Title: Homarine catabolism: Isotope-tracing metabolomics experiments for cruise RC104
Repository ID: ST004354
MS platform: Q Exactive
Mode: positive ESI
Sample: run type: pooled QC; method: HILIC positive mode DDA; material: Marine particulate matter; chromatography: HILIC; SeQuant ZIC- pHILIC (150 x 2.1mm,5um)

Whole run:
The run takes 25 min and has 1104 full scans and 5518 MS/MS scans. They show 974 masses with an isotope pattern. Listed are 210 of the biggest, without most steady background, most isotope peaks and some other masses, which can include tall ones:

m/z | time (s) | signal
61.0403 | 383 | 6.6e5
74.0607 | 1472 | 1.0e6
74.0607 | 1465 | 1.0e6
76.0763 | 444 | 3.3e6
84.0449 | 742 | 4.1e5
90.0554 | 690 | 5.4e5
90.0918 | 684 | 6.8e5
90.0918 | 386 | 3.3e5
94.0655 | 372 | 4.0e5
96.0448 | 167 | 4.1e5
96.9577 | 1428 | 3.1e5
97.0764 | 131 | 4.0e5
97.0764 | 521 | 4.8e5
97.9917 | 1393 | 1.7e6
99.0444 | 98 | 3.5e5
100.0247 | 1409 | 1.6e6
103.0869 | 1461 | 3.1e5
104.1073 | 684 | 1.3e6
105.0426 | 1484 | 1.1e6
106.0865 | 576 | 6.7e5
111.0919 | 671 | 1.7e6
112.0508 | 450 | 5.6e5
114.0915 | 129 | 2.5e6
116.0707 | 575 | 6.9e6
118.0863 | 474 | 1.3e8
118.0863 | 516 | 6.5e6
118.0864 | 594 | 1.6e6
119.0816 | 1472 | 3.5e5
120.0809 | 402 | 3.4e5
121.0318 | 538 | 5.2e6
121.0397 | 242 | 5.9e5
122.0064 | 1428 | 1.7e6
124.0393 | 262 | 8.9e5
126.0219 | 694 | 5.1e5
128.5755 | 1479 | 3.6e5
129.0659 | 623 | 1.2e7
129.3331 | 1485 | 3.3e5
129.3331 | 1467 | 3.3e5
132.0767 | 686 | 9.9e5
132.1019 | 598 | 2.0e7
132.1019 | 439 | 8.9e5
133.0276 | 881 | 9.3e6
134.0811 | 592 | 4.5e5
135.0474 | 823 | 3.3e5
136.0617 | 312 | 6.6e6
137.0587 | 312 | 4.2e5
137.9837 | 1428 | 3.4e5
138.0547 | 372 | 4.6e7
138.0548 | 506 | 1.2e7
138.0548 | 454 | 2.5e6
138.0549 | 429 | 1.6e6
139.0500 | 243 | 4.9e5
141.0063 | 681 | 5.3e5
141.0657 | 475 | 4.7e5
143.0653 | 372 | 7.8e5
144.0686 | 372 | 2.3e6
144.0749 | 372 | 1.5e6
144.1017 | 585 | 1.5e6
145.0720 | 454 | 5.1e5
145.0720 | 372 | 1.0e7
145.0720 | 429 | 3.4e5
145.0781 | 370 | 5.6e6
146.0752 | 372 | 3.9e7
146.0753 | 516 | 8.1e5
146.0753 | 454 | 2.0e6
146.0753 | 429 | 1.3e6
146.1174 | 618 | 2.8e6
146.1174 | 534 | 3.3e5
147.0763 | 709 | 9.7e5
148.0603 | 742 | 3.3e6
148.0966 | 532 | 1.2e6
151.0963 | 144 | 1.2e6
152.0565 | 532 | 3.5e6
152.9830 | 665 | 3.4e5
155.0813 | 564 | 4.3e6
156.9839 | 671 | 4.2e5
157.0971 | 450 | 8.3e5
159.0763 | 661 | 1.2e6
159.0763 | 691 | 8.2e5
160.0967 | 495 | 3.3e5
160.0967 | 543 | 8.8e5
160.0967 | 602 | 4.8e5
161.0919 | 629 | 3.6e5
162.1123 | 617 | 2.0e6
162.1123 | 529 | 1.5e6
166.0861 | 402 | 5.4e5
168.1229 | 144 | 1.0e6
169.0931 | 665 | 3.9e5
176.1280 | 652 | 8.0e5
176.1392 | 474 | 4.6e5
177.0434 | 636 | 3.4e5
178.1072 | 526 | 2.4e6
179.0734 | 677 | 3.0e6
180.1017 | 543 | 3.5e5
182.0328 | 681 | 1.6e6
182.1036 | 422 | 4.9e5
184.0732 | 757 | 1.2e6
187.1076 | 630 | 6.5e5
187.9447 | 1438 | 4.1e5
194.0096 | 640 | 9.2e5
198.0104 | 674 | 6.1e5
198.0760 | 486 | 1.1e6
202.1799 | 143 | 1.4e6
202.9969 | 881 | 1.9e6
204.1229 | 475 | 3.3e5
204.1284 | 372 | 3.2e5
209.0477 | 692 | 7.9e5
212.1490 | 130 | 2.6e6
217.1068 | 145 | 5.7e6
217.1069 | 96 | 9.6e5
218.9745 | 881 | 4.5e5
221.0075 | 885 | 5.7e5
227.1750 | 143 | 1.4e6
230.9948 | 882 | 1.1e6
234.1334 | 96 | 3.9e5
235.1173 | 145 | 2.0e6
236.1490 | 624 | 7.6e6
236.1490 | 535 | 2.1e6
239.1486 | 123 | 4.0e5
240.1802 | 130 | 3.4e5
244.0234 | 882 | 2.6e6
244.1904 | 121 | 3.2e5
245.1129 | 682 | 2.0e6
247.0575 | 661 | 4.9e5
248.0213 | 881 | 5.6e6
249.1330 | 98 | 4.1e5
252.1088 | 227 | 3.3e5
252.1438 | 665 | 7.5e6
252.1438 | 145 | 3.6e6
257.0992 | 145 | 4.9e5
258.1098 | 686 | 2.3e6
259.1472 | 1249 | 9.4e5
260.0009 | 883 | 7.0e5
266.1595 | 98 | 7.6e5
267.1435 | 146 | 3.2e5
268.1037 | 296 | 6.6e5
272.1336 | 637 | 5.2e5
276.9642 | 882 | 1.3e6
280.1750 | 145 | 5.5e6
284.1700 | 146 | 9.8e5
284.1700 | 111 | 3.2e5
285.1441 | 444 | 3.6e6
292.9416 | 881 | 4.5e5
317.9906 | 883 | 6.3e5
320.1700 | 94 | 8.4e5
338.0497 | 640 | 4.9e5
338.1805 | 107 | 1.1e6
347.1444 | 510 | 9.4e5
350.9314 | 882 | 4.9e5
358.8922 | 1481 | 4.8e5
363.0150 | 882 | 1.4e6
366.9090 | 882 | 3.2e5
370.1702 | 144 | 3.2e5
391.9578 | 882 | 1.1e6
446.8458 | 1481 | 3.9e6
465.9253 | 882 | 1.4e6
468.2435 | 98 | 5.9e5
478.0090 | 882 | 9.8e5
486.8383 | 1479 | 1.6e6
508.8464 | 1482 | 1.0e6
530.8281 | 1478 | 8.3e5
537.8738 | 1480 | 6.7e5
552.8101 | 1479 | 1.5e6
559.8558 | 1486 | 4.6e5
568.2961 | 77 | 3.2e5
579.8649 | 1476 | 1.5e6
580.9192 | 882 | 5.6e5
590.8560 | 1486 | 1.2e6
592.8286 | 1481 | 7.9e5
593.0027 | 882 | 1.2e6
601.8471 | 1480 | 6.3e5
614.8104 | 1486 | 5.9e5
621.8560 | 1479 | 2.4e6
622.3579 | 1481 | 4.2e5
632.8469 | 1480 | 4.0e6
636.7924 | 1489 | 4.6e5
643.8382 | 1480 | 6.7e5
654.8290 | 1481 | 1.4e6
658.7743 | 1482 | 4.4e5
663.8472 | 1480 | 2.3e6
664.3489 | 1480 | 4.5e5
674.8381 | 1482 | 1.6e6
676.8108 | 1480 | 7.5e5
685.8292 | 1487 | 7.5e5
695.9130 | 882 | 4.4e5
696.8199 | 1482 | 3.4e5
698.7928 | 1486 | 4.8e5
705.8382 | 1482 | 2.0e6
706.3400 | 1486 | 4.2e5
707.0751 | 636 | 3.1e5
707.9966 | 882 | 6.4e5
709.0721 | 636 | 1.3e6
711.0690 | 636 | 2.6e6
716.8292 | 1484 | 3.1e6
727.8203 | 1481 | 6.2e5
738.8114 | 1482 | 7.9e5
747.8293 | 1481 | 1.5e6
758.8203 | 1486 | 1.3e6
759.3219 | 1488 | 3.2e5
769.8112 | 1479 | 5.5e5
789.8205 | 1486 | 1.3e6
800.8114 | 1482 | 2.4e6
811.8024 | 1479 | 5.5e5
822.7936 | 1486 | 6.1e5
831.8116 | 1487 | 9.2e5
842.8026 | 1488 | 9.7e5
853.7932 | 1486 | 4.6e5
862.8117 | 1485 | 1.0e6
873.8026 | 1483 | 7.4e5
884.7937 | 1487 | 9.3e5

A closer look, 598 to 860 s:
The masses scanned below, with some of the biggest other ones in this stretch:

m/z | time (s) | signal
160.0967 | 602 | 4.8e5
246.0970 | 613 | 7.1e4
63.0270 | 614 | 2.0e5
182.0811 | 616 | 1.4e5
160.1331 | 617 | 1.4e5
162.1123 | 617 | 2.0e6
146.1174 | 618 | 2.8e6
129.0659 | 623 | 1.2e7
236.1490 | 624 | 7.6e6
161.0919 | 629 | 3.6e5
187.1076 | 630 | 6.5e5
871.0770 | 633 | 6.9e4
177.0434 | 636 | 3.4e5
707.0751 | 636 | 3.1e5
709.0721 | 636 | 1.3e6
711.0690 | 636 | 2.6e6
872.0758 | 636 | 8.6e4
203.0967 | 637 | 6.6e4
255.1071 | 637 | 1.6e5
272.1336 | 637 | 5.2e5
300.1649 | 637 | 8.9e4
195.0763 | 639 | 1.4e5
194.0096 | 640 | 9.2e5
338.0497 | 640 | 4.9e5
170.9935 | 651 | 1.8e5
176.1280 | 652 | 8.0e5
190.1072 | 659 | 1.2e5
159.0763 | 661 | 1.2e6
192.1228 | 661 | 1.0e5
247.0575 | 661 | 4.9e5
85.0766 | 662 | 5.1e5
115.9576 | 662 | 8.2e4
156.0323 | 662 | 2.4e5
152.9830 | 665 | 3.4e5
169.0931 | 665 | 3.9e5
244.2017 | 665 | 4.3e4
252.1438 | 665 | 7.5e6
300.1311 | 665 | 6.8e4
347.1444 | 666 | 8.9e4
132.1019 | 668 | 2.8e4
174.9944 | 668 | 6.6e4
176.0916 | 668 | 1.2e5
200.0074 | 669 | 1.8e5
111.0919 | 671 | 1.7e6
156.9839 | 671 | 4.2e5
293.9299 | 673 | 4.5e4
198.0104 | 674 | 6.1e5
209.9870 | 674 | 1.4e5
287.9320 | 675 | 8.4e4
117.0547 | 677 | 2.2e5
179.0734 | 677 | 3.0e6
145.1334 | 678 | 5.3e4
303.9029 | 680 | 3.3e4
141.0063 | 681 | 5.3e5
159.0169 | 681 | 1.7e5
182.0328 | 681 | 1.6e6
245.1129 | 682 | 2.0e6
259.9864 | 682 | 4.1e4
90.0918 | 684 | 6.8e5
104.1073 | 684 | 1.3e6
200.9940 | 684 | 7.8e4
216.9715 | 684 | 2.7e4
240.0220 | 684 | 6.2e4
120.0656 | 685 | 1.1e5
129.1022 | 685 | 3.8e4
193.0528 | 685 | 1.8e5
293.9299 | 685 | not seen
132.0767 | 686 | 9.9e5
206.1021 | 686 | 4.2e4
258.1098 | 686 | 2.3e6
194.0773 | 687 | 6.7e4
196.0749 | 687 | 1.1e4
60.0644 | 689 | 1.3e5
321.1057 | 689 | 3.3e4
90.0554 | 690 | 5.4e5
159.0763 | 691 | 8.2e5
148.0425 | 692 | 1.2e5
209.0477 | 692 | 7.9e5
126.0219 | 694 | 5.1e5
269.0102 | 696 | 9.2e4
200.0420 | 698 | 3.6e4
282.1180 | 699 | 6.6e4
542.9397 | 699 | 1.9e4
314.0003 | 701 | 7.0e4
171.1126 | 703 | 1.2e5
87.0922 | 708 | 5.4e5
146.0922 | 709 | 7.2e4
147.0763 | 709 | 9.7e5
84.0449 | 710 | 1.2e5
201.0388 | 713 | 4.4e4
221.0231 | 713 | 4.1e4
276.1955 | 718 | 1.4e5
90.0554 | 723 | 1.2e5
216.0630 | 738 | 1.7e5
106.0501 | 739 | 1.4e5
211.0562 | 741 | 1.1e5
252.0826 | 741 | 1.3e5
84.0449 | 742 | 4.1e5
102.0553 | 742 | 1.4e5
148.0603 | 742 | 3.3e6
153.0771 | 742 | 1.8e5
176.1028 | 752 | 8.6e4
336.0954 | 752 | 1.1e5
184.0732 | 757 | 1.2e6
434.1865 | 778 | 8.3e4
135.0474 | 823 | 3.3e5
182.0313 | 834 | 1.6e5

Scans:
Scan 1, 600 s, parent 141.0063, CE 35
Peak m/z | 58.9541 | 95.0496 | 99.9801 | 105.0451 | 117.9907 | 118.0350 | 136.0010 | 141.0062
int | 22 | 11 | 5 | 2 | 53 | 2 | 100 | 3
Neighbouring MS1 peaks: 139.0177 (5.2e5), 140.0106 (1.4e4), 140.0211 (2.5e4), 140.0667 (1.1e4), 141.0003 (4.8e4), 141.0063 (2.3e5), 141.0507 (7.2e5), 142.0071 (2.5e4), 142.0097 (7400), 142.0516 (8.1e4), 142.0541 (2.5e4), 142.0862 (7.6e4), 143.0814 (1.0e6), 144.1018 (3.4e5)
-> Likely magnesium adduct ion: MgC4H6N2Cl+. The spectrum may be mixed.

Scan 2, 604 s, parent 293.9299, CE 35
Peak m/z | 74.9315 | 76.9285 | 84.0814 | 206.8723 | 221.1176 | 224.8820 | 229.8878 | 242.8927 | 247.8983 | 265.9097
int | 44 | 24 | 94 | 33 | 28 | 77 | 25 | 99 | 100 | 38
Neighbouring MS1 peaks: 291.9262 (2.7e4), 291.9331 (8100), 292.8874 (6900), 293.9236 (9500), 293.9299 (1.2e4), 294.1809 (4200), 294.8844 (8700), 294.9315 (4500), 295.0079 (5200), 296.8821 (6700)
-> Likely inorganic or metal-containing ion. The spectrum may be mixed.

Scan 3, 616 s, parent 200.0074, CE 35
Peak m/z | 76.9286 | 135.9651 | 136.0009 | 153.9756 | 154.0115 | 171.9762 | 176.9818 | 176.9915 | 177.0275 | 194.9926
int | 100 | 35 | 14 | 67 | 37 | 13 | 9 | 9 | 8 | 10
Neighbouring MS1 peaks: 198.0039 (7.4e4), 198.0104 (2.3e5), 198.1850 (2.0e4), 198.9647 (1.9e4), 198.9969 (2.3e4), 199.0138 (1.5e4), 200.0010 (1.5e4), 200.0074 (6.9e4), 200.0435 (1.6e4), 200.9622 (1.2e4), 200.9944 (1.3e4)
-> Likely inorganic or metal-containing ion.

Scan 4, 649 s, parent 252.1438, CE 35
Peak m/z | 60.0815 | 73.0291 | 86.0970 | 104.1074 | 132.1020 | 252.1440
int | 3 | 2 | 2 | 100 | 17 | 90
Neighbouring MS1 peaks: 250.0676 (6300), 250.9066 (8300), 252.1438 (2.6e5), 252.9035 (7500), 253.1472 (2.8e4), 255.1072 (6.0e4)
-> Ion formula probably C10H22NO6+.
Assigned peaks:
104.1074 = C5H14NO+ (loss of C5H8O5)
132.1020 = C6H14NO2+ (loss of C4H8O4)
252.1440 = precursor

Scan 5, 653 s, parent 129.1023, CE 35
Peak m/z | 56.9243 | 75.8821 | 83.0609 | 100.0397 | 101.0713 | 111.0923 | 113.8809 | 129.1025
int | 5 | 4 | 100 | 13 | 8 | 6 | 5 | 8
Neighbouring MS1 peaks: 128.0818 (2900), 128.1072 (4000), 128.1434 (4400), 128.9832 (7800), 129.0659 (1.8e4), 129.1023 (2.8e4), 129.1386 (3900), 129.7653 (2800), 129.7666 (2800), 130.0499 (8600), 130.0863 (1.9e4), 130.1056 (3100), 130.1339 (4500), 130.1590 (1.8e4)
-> Composition C6H13N2O+; not identified further. Possibly formed in the source.
Assigned peaks:
83.0609 = C4H7N2+ (loss of C2H6O)
101.0713 = C4H9N2O+ (loss of C2H4)
111.0923 = C6H11N2+ (loss of H2O)
129.1025 = precursor

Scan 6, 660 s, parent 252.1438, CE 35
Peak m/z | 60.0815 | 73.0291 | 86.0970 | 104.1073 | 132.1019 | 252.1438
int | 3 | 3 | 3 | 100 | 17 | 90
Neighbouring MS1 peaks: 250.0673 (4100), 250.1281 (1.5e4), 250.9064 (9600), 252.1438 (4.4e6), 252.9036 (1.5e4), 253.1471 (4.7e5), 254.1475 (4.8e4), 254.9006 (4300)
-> Ion formula probably C10H22NO6+.
Assigned peaks:
104.1073 = C5H14NO+ (loss of C5H8O5)
132.1019 = C6H14NO2+ (loss of C4H8O4)
252.1438 = precursor

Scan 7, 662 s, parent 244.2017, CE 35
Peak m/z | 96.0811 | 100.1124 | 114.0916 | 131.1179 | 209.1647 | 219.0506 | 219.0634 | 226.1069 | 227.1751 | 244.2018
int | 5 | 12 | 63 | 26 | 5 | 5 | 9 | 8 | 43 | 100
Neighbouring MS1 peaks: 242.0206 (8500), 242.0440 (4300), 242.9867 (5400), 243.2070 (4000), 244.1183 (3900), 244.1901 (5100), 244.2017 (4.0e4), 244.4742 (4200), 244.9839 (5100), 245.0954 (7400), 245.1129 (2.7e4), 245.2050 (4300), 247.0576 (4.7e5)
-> Composition C12H26N3O2+; not identified further.
Assigned peaks:
96.0811 = C6H10N+ (loss of C6H16N2O2)
100.1124 = C6H14N+ (loss of C6H12N2O2)
114.0916 = C6H12NO+ (loss of C6H14N2O)
131.1179 = C6H15N2O+ (loss of C6H11NO)
209.1647 = C12H21N2O+ (loss of H2O + NH3)
227.1751 = C12H23N2O2+ (loss of NH3)
244.2018 = precursor

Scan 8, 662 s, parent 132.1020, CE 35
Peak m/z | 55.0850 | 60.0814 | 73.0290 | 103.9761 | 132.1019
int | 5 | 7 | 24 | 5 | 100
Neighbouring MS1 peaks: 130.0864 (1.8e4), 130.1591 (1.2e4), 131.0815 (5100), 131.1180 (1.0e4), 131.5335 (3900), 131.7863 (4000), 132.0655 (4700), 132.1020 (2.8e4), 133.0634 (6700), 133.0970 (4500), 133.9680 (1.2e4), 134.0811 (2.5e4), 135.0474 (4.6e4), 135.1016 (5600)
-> Composition C6H14NO2+; not identified further.
Assigned peaks:
60.0814 = C3H10N+ (loss of C3H4O2)
73.0290 = C3H5O2+ (loss of C3H9N)
132.1019 = precursor

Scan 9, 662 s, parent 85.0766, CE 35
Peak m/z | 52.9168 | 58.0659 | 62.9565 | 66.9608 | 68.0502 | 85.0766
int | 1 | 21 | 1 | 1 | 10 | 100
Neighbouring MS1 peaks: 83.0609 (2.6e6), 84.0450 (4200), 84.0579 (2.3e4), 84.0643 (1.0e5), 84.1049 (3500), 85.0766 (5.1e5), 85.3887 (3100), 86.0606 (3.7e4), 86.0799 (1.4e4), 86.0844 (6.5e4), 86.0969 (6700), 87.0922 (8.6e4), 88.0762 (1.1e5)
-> Mass differences fit NH3 to 68.0502, HCN to 58.0659. No formula scored well. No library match.

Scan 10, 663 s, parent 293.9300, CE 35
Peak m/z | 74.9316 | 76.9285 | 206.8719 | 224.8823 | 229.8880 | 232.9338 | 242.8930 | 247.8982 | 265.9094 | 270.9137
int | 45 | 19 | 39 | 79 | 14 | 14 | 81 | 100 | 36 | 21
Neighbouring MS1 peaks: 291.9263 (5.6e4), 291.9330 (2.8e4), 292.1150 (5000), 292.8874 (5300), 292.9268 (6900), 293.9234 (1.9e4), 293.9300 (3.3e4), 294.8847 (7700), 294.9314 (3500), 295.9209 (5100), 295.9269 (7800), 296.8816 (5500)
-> Likely inorganic or metal-containing ion.

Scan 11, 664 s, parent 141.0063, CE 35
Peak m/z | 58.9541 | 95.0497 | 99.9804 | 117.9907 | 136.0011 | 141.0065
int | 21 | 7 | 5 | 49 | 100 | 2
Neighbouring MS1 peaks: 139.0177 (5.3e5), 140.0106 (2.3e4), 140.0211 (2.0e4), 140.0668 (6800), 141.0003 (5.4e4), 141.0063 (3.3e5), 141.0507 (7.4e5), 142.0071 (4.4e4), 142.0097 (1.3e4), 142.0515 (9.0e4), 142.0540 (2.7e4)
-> Likely magnesium adduct ion: MgC4H6N2Cl+. The spectrum may be mixed.

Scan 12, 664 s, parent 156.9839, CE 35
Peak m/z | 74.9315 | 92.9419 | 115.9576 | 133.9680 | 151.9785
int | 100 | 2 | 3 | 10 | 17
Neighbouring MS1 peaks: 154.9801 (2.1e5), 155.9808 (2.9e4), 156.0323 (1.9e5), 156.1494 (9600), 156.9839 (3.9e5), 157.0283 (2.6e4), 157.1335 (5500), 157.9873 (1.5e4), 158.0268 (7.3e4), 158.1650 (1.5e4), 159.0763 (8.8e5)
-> Likely inorganic or metal-containing ion.

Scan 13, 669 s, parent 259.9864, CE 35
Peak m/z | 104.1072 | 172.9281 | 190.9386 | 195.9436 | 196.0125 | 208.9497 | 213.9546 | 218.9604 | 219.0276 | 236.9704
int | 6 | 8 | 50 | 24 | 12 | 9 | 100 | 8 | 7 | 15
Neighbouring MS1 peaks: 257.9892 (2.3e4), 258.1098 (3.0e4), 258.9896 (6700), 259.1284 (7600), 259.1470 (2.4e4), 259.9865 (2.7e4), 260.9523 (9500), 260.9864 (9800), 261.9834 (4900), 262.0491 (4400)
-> Likely inorganic or metal-containing ion.

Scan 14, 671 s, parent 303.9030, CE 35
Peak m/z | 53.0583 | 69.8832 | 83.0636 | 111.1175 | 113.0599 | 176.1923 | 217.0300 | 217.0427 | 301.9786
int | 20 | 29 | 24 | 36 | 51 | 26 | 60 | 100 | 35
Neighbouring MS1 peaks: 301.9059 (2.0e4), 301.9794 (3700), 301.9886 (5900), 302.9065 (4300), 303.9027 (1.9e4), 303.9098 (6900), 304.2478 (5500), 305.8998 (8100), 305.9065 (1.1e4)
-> No formula scored well. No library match.

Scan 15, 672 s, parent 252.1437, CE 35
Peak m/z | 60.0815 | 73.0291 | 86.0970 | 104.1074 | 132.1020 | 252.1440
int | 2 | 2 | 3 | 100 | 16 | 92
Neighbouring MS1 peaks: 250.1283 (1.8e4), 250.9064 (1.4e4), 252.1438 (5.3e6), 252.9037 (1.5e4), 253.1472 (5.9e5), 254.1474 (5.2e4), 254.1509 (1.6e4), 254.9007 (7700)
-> Ion formula probably C10H22NO6+.
Assigned peaks:
104.1074 = C5H14NO+ (loss of C5H8O5)
132.1020 = C6H14NO2+ (loss of C4H8O4)
252.1440 = precursor

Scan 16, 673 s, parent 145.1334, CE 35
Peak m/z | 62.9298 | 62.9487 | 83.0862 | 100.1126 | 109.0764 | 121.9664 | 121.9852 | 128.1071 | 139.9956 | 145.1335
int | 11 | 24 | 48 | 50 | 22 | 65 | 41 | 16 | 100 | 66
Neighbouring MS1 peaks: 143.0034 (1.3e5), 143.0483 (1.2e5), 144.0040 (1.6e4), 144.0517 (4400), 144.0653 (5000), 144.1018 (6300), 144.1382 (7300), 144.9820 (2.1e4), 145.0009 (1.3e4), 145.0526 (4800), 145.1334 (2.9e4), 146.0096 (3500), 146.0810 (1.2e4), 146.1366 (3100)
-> Likely formula C7H16N2O ([M+H]+, ion C7H17N2O+). Some main peaks are unassigned, so the spectrum may be mixed. The spectrum may be mixed.

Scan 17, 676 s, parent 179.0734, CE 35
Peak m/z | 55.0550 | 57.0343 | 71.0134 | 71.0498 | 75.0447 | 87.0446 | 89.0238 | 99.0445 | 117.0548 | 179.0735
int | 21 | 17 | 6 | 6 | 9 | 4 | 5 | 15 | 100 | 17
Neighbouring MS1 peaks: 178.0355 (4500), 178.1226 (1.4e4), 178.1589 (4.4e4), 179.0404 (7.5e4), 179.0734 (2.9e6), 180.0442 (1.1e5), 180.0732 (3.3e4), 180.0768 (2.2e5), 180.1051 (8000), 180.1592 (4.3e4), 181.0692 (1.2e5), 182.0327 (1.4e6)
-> C7H14O3S, [M+H]+, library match (level 2). SMILES C[S+](C)CCC(O)CC(=O)[O-]. Compound class: Hydroxy acids and derivatives.
Assigned peaks:
55.0550 = C4H7+ (loss of C3H8O3S)
57.0343 = C3H5O+ (loss of C4H10O2S)
71.0134 = C3H3O2+
71.0498 = C4H7O+ (loss of C3H8O2S)
75.0447 = C3H7O2+ (loss of C4H8OS)
87.0446 = C4H7O2+ (loss of C3H8OS)
89.0238 = C3H5O3+ (loss of C4H10S)
99.0445 = C5H7O2+
117.0548 = C5H9O3+ (loss of C2H6S)
179.0735 = precursor

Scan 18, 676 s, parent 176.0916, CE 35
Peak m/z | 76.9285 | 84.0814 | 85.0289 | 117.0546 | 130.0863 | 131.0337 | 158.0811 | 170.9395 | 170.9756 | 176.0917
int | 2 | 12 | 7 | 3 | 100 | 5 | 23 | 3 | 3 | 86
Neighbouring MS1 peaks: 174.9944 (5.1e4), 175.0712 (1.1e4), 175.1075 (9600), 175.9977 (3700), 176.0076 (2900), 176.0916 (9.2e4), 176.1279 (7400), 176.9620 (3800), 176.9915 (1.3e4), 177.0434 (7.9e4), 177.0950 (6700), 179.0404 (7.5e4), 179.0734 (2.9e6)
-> Likely formula C7H13NO4 ([M+H]+, ion C7H14NO4+). Likely class: Carboxylic acids and derivatives.
Structure candidates for C7H13NO4 [M+H]+, most likely first:
2-(dimethylamino)pentanedioic acid, CN(C)C(CCC(=O)O)C(=O)O (19%)
2-(ethylamino)pentanedioic acid, CCNC(CCC(=O)O)C(=O)O (3%)
something else (78%)
Assigned peaks:
84.0814 = C5H10N+ (loss of C2H4O4)
85.0289 = C4H5O2+ (loss of C3H9NO2)
130.0863 = C6H12NO2+ (loss of CH2O2)
131.0337 = C5H7O4+ (loss of C2H7N)
158.0811 = C7H12NO3+ (loss of H2O)
176.0917 = precursor

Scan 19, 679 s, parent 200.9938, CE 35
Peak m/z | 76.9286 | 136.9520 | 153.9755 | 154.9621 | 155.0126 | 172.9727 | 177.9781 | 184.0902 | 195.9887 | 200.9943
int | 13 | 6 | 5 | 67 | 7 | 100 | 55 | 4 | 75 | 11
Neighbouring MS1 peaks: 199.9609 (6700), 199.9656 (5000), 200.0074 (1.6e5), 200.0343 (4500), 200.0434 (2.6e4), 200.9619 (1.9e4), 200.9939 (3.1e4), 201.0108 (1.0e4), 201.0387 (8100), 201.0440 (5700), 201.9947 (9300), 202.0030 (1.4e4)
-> Likely inorganic or metal-containing ion. The spectrum may be mixed.

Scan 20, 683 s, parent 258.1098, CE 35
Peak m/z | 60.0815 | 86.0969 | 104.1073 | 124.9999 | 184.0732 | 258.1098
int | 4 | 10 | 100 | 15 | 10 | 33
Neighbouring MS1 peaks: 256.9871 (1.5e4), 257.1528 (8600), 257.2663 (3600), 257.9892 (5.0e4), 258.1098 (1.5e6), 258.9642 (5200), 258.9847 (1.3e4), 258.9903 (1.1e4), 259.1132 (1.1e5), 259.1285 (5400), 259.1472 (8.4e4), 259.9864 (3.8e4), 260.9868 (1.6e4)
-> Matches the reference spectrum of Glycero-3-phosphocholine. Formula C8H21NO6P, ion [M]+, structure C[N+](C)(C)CCOP(=O)(O)OCC(O)CO. Compound class: Glycerophospholipids.
Assigned peaks:
60.0815 = C3H10N+ (loss of C5H11O6P)
86.0969 = C5H12N+ (loss of C3H9O6P)
104.1073 = C5H14NO+ (loss of C3H7O5P)
124.9999 = C2H6O4P+ (loss of C6H15NO2)
184.0732 = C5H15NO4P+ (loss of C3H6O2)
258.1098 = precursor

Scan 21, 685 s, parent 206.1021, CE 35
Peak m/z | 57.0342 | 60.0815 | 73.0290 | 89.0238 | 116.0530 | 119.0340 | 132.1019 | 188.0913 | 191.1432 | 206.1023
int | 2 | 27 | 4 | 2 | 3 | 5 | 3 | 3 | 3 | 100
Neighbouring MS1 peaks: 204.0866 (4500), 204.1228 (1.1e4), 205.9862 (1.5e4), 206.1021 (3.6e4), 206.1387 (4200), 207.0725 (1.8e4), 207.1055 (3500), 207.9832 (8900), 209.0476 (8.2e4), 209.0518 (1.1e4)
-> Composition C8H16NO5+; not identified further.
Assigned peaks:
57.0342 = C3H5O+ (loss of C5H11NO4)
60.0815 = C3H10N+ (loss of C5H6O5)
73.0290 = C3H5O2+ (loss of C5H11NO3)
89.0238 = C3H5O3+ (loss of C5H11NO2)
119.0340 = C4H7O4+ (loss of C4H9NO)
132.1019 = C6H14NO2+ (loss of C2H2O3)
188.0913 = C8H14NO4+ (loss of H2O)
206.1023 = precursor

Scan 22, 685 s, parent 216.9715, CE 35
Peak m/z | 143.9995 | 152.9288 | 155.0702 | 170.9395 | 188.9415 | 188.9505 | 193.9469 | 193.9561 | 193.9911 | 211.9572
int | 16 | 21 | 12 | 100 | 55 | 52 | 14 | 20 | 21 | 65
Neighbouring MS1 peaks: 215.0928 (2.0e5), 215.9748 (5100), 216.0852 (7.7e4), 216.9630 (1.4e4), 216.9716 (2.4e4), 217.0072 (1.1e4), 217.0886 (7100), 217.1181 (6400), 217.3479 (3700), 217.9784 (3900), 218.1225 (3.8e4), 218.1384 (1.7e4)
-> Mass differences fit C2H4 to 188.9415. No formula scored well. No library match. The spectrum may be mixed.

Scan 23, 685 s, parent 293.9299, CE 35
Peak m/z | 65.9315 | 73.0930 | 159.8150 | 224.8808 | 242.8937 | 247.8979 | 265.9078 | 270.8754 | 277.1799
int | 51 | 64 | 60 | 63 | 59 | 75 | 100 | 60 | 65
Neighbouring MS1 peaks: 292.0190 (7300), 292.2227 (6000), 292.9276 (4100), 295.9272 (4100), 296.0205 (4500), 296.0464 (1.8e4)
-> Likely inorganic or metal-containing ion.

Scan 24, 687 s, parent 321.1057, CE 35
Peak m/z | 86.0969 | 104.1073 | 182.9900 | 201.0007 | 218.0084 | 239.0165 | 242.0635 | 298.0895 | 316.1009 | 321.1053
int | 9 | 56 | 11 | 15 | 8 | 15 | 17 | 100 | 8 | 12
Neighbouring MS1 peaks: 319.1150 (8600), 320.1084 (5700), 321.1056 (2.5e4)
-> Fragments with one fitting formula: 104.1073 C5H14NO+, 86.0969 C5H12N+. Often a marker: 104.1073 (choline); isomers are possible. No formula scored well. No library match.

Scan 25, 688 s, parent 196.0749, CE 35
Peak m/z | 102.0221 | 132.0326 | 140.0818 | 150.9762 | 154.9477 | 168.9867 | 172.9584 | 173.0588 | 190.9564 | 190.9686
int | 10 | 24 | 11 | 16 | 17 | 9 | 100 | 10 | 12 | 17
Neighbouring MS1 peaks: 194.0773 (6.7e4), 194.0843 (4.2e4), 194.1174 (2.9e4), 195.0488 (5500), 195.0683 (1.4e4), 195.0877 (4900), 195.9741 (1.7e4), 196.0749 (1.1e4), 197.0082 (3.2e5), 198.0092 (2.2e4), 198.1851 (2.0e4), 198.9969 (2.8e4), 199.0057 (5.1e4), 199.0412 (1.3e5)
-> No formula scored well. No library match. The spectrum may be mixed.

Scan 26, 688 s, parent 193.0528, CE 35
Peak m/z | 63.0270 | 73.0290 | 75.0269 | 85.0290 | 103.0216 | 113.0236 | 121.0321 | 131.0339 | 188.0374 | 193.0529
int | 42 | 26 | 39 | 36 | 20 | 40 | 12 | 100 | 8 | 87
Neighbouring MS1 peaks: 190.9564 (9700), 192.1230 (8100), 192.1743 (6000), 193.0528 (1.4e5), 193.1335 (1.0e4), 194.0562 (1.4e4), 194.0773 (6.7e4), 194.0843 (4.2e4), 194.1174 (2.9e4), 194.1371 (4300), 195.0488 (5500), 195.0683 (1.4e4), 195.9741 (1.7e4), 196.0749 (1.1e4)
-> Composition C7H13O4S+; not identified further.
Assigned peaks:
63.0270 = C2H7S+ (loss of C5H6O4)
73.0290 = C3H5O2+ (loss of C4H8O2S)
75.0269 = C3H7S+ (loss of C4H6O4)
85.0290 = C4H5O2+ (loss of C3H8O2S)
103.0216 = C4H7OS+ (loss of C3H6O3)
113.0236 = C5H5O3+
121.0321 = C4H9O2S+ (loss of C3H4O2)
131.0339 = C5H7O4+ (loss of C2H6S)
193.0529 = precursor

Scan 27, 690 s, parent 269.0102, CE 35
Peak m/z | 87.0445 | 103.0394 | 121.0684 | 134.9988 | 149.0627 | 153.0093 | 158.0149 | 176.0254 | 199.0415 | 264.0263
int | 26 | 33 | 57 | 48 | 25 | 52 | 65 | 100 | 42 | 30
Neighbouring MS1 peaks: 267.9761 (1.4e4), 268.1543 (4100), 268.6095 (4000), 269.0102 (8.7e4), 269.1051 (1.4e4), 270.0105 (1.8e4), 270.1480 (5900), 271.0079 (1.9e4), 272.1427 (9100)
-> Likely metal adduct ion.

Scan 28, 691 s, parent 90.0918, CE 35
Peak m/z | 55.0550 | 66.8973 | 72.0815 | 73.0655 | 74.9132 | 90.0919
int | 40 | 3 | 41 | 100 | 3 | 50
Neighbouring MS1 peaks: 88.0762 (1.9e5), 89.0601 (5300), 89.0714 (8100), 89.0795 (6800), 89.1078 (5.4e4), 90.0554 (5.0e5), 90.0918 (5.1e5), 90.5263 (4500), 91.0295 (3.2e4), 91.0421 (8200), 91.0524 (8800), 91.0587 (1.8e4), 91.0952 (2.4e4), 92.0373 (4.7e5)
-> Mass differences fit NH3 to 73.0655, H2O to 72.0815, H2O + NH3 to 55.0550. Fragments with one fitting formula: 73.0655 C4H9O+. No formula scored well. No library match. The spectrum may be mixed.

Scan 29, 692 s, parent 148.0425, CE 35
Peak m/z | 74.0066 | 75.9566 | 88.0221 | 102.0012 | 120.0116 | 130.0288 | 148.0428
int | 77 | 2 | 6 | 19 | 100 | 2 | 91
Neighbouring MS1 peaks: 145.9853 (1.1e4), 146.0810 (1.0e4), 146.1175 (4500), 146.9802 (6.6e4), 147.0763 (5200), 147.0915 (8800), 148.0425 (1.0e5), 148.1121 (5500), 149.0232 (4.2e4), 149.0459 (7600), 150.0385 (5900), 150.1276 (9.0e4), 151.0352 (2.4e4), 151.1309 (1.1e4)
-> Composition C5H10NO2S+; not identified further. Likely class: Carboxylic acids and derivatives.
Assigned peaks:
74.0066 = C2H4NS+ (loss of C3H6O2)
88.0221 = C3H6NS+ (loss of C2H4O2)
102.0012 = C3H4NOS+ (loss of C2H6O)
120.0116 = C3H6NO2S+ (loss of C2H4)
148.0428 = precursor

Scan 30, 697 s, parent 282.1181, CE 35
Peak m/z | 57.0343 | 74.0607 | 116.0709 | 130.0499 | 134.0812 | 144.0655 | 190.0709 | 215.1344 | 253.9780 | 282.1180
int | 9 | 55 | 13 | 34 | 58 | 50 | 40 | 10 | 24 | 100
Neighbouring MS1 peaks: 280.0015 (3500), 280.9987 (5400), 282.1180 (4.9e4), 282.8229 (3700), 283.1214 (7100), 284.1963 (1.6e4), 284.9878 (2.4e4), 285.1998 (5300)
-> Ion formula probably C10H20NO8+.
Assigned peaks:
57.0343 = C3H5O+
74.0607 = C3H8NO+
116.0709 = C5H10NO2+ (loss of C5H10O6)
130.0499 = C5H8NO3+ (loss of C5H12O5)
134.0812 = C5H12NO3+ (loss of C5H8O5)
144.0655 = C6H10NO3+ (loss of C4H10O5)
190.0709 = C7H12NO5+ (loss of C3H8O3)
282.1180 = precursor

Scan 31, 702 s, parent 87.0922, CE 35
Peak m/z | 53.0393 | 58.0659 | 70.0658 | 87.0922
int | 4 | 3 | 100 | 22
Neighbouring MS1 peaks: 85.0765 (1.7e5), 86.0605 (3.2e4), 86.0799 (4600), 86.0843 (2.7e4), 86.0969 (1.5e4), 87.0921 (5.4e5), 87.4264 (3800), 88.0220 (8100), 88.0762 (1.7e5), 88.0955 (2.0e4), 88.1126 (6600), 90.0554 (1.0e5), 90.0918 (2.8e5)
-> Likely formula C4H10N2 ([M+H]+, ion C4H11N2+).
Assigned peaks:
70.0658 = C4H8N+ (loss of NH3)
87.0922 = precursor

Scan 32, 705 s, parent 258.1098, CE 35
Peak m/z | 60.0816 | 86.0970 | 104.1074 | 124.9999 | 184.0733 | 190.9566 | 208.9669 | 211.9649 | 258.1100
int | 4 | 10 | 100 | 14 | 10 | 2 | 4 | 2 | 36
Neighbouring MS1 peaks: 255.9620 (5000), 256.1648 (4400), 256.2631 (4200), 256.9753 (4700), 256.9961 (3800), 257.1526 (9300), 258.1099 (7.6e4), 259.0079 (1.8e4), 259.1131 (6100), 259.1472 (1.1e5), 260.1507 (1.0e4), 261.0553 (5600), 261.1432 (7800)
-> Level 2: Glycero-3-phosphocholine | C8H21NO6P | [M]+ | C[N+](C)(C)CCOP(=O)(O)OCC(O)CO Isomers are not excluded. (Glycerophospholipids).
Assigned peaks:
60.0816 = C3H10N+ (loss of C5H11O6P)
86.0970 = C5H12N+ (loss of C3H9O6P)
104.1074 = C5H14NO+ (loss of C3H7O5P)
124.9999 = C2H6O4P+ (loss of C6H15NO2)
184.0733 = C5H15NO4P+ (loss of C3H6O2)
258.1100 = precursor

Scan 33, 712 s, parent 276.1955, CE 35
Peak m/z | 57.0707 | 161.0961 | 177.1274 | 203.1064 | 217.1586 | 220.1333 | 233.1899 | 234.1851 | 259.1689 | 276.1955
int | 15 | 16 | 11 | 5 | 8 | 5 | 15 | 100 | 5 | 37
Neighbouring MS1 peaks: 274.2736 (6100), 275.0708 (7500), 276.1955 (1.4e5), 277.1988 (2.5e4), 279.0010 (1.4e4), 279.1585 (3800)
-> Composition C17H26NO2+; not identified further.
Structure candidates for C17H25NO2 [M+H]+, most likely first:
CC(C)(C)c1cc(C2CC(=O)N2)cc(C(C)(C)C)c1O (in silico) (10%)
3-(3,5-ditert-butyl-2-hydroxyphenyl)prop-2-enamide, CC(C)(C)c1cc(C=CC(N)=O)c(O)c(C(C)(C)C)c1 (3%)
something else (87%)
Assigned peaks:
57.0707 = C4H9+
161.0961 = C11H13O+ (loss of C6H13NO)
177.1274 = C12H17O+ (loss of C5H9NO)
203.1064 = C13H15O2+ (loss of C4H11N)
217.1586 = C15H21O+ (loss of C2H5NO)
220.1333 = C13H18NO2+ (loss of C4H8)
233.1899 = C16H25O+ (loss of HNCO)
234.1851 = C15H24NO+ (loss of C2H2O)
259.1689 = C17H23O2+ (loss of NH3)
276.1955 = precursor

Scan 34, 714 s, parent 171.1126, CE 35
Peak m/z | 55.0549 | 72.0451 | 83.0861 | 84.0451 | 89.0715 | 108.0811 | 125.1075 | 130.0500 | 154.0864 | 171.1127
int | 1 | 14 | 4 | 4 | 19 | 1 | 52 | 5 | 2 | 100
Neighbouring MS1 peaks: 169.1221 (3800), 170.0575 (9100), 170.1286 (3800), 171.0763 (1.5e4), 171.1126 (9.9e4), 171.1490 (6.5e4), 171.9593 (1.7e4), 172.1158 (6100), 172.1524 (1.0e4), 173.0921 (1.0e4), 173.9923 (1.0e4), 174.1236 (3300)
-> Likely formula C8H14N2O2 ([M+H]+, ion C8H15N2O2+). Likely class: Carboxylic acids and derivatives.
Assigned peaks:
72.0451 = C3H6NO+ (loss of C5H9NO)
83.0861 = C6H11+ (loss of C2H4N2O2)
84.0451 = C4H6NO+ (loss of C4H9NO)
89.0715 = C3H9N2O+ (loss of C5H6O)
125.1075 = C7H13N2+ (loss of CH2O2)
171.1127 = precursor

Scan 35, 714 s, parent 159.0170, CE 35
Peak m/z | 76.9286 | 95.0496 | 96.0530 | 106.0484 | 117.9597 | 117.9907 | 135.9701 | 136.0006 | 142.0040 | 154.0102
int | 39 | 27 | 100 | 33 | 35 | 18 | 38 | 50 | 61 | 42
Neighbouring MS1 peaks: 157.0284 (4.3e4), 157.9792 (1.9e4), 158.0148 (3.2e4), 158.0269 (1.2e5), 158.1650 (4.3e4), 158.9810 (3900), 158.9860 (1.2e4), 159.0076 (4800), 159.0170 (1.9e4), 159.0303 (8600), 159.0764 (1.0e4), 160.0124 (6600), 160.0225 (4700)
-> No formula scored well. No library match. The spectrum may be mixed.

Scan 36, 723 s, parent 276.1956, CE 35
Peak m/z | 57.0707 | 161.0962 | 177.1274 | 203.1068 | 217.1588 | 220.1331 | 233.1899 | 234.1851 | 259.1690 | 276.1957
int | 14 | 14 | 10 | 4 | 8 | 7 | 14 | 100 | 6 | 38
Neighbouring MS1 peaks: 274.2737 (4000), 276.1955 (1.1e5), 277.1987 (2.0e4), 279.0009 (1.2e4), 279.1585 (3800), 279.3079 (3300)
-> Composition C17H26NO2+; not identified further.
Assigned peaks:
57.0707 = C4H9+
161.0962 = C11H13O+ (loss of C6H13NO)
177.1274 = C12H17O+ (loss of C5H9NO)
203.1068 = C13H15O2+ (loss of C4H11N)
217.1588 = C15H21O+ (loss of C2H5NO)
220.1331 = C13H18NO2+ (loss of C4H8)
233.1899 = C16H25O+ (loss of HNCO)
234.1851 = C15H24NO+ (loss of C2H2O)
259.1690 = C17H23O2+ (loss of NH3)
276.1957 = precursor

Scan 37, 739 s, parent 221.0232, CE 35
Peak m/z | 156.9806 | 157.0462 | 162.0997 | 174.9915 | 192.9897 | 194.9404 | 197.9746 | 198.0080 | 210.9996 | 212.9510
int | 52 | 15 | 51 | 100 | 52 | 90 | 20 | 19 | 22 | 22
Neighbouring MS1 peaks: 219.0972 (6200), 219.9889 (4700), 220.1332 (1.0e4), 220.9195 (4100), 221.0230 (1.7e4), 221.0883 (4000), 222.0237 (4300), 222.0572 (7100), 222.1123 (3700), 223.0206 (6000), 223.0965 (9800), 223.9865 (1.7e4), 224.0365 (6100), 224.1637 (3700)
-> Likely inorganic or metal-containing ion.

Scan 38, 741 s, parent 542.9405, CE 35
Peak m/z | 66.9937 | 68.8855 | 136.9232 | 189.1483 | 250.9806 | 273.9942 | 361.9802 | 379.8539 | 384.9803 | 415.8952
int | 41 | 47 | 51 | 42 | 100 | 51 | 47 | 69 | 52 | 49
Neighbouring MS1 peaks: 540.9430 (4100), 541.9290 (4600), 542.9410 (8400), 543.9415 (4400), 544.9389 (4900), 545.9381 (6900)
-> Likely inorganic or metal-containing ion.

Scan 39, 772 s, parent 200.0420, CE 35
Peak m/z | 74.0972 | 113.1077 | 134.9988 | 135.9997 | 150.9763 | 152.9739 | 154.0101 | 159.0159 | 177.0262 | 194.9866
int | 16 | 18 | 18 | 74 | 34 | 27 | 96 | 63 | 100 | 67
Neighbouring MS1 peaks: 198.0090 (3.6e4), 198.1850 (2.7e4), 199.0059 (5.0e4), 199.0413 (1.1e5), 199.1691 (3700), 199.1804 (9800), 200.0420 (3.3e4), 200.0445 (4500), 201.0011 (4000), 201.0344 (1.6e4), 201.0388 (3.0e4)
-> No formula scored well. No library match.

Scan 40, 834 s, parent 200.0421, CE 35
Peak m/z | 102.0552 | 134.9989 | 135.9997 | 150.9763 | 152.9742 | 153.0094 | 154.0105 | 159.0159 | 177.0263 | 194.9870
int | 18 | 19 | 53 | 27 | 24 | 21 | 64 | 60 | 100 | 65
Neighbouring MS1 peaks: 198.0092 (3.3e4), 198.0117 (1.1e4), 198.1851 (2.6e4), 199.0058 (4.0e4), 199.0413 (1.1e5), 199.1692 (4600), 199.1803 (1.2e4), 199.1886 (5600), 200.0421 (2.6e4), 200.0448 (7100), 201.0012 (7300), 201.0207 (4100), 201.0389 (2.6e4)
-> No formula scored well. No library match.

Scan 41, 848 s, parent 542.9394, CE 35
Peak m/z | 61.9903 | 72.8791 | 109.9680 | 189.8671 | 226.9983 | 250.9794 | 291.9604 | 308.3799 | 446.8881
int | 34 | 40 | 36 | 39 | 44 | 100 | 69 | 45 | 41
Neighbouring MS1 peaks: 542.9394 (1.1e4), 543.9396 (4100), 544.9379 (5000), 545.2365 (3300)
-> Likely inorganic or metal-containing ion.

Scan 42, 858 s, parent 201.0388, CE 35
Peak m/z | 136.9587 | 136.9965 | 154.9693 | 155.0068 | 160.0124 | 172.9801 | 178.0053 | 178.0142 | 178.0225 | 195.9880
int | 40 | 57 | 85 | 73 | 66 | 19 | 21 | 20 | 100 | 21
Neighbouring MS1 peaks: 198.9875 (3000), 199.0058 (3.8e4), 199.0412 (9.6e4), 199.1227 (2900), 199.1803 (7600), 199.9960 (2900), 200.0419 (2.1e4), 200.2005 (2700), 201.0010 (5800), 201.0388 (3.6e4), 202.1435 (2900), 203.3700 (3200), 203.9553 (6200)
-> No formula scored well. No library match.

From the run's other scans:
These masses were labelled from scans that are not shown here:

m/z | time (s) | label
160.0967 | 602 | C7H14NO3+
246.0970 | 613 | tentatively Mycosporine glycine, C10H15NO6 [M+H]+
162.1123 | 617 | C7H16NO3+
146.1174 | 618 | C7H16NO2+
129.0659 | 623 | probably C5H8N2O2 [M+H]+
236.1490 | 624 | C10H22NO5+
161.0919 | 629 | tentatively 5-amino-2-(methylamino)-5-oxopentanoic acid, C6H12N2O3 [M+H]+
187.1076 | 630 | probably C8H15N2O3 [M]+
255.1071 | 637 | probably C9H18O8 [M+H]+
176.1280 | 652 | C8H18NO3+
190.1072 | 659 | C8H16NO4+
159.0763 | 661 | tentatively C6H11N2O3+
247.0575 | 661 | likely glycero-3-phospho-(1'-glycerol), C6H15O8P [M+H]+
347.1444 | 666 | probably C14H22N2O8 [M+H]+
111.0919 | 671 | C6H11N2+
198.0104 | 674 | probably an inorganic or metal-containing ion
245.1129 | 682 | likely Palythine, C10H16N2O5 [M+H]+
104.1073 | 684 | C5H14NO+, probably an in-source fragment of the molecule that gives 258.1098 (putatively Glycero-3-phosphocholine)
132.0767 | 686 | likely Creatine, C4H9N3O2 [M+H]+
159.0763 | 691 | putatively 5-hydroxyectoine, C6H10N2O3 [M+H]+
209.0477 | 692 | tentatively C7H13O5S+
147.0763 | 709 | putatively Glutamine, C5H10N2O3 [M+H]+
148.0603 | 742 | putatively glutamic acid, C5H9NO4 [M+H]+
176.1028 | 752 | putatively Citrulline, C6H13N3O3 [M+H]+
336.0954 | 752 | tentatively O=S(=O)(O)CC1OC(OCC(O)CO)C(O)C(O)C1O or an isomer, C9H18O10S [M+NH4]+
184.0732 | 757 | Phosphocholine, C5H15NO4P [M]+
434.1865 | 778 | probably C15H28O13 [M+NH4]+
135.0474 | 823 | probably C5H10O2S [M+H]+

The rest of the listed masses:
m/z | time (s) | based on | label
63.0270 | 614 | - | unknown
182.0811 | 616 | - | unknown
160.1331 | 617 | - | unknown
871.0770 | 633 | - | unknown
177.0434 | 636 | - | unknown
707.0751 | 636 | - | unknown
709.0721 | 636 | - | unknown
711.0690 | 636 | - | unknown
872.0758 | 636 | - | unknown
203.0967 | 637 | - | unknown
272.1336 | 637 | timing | probably [M+NH4]+ of the molecule that gives 255.1071 (C9H18O8)
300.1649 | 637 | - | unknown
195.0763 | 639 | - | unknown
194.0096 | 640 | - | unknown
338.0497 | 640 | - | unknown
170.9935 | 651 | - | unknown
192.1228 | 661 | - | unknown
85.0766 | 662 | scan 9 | unknown
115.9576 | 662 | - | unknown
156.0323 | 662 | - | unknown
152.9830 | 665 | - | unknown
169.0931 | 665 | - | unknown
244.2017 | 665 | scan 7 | C12H26N3O2+
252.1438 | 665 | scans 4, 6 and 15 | tentatively C10H22NO6+
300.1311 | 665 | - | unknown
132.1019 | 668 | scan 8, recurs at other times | C6H14NO2+ (perhaps background, or a peak's tail)
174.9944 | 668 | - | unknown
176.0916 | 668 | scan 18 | probably C7H13NO4 [M+H]+
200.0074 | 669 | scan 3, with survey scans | probably an isotope peak of 198.0104
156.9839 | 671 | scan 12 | probably an inorganic or metal-containing ion
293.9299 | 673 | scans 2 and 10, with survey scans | probably an isotope peak of 291.9327
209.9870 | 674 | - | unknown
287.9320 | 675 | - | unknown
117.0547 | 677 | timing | probably an in-source fragment of the molecule that gives 179.0734 (putatively C[S+](C)CCC(O)CC(=O)[O-])
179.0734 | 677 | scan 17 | putatively C[S+](C)CCC(O)CC(=O)[O-], C7H14O3S [M+H]+
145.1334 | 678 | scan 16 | probably C7H16N2O [M+H]+ (the spectrum may be mixed)
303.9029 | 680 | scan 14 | unknown
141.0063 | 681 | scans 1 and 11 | probably a magnesium adduct ion
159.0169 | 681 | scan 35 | unknown
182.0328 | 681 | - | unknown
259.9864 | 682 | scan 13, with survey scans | probably an isotope peak of 257.9892
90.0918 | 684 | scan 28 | unknown
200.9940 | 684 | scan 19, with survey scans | probably an isotope peak of 198.9968
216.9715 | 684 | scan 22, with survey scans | probably an isotope peak of 214.9742
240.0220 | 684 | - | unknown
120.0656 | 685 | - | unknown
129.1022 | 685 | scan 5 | C6H13N2O+
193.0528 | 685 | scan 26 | C7H13O4S+
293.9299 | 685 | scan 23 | probably an inorganic or metal-containing ion (not in the survey scan, so doubtful)
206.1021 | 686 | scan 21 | C8H16NO5+
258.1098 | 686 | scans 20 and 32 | putatively Glycero-3-phosphocholine, C8H21NO6P [M]+
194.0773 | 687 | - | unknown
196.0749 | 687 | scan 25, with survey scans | probably an isotope peak of 194.0773
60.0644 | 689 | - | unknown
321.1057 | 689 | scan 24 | unknown
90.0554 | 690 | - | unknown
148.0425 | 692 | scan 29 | C5H10NO2S+
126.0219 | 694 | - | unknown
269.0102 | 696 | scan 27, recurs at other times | probably a metal adduct ion (perhaps background, or a peak's tail)
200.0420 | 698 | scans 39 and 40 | unknown
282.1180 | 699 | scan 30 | tentatively C10H20NO8+
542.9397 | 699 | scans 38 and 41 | probably an inorganic or metal-containing ion
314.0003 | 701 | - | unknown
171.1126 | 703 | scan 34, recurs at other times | probably C8H14N2O2 [M+H]+ (perhaps background, or a peak's tail)
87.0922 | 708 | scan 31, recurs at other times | probably C4H10N2 [M+H]+ (perhaps background, or a peak's tail)
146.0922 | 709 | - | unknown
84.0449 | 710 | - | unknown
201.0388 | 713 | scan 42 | unknown
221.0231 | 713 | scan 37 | probably an inorganic or metal-containing ion
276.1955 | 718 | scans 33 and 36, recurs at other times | C17H26NO2+ (perhaps background, or a peak's tail)
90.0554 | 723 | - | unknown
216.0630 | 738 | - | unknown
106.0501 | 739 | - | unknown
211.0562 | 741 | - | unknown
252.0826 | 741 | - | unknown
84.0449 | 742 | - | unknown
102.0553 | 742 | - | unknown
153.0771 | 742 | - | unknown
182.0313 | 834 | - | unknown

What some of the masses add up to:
- At 637 s, 2 masses probably come from one molecule, C9H18O8: 255.1071 [M+H]+ and 272.1336 [M+NH4]+.
- At 677 s, 2 masses probably come from one molecule, putatively C[S+](C)CCC(O)CC(=O)[O-] (C7H14O3S): 179.0734 [M+H]+ and 117.0547 fragment.
- At 686 s, 2 masses probably come from one molecule, putatively Glycero-3-phosphocholine (C8H21NO6P): 258.1098 [M]+ and 104.1073 fragment.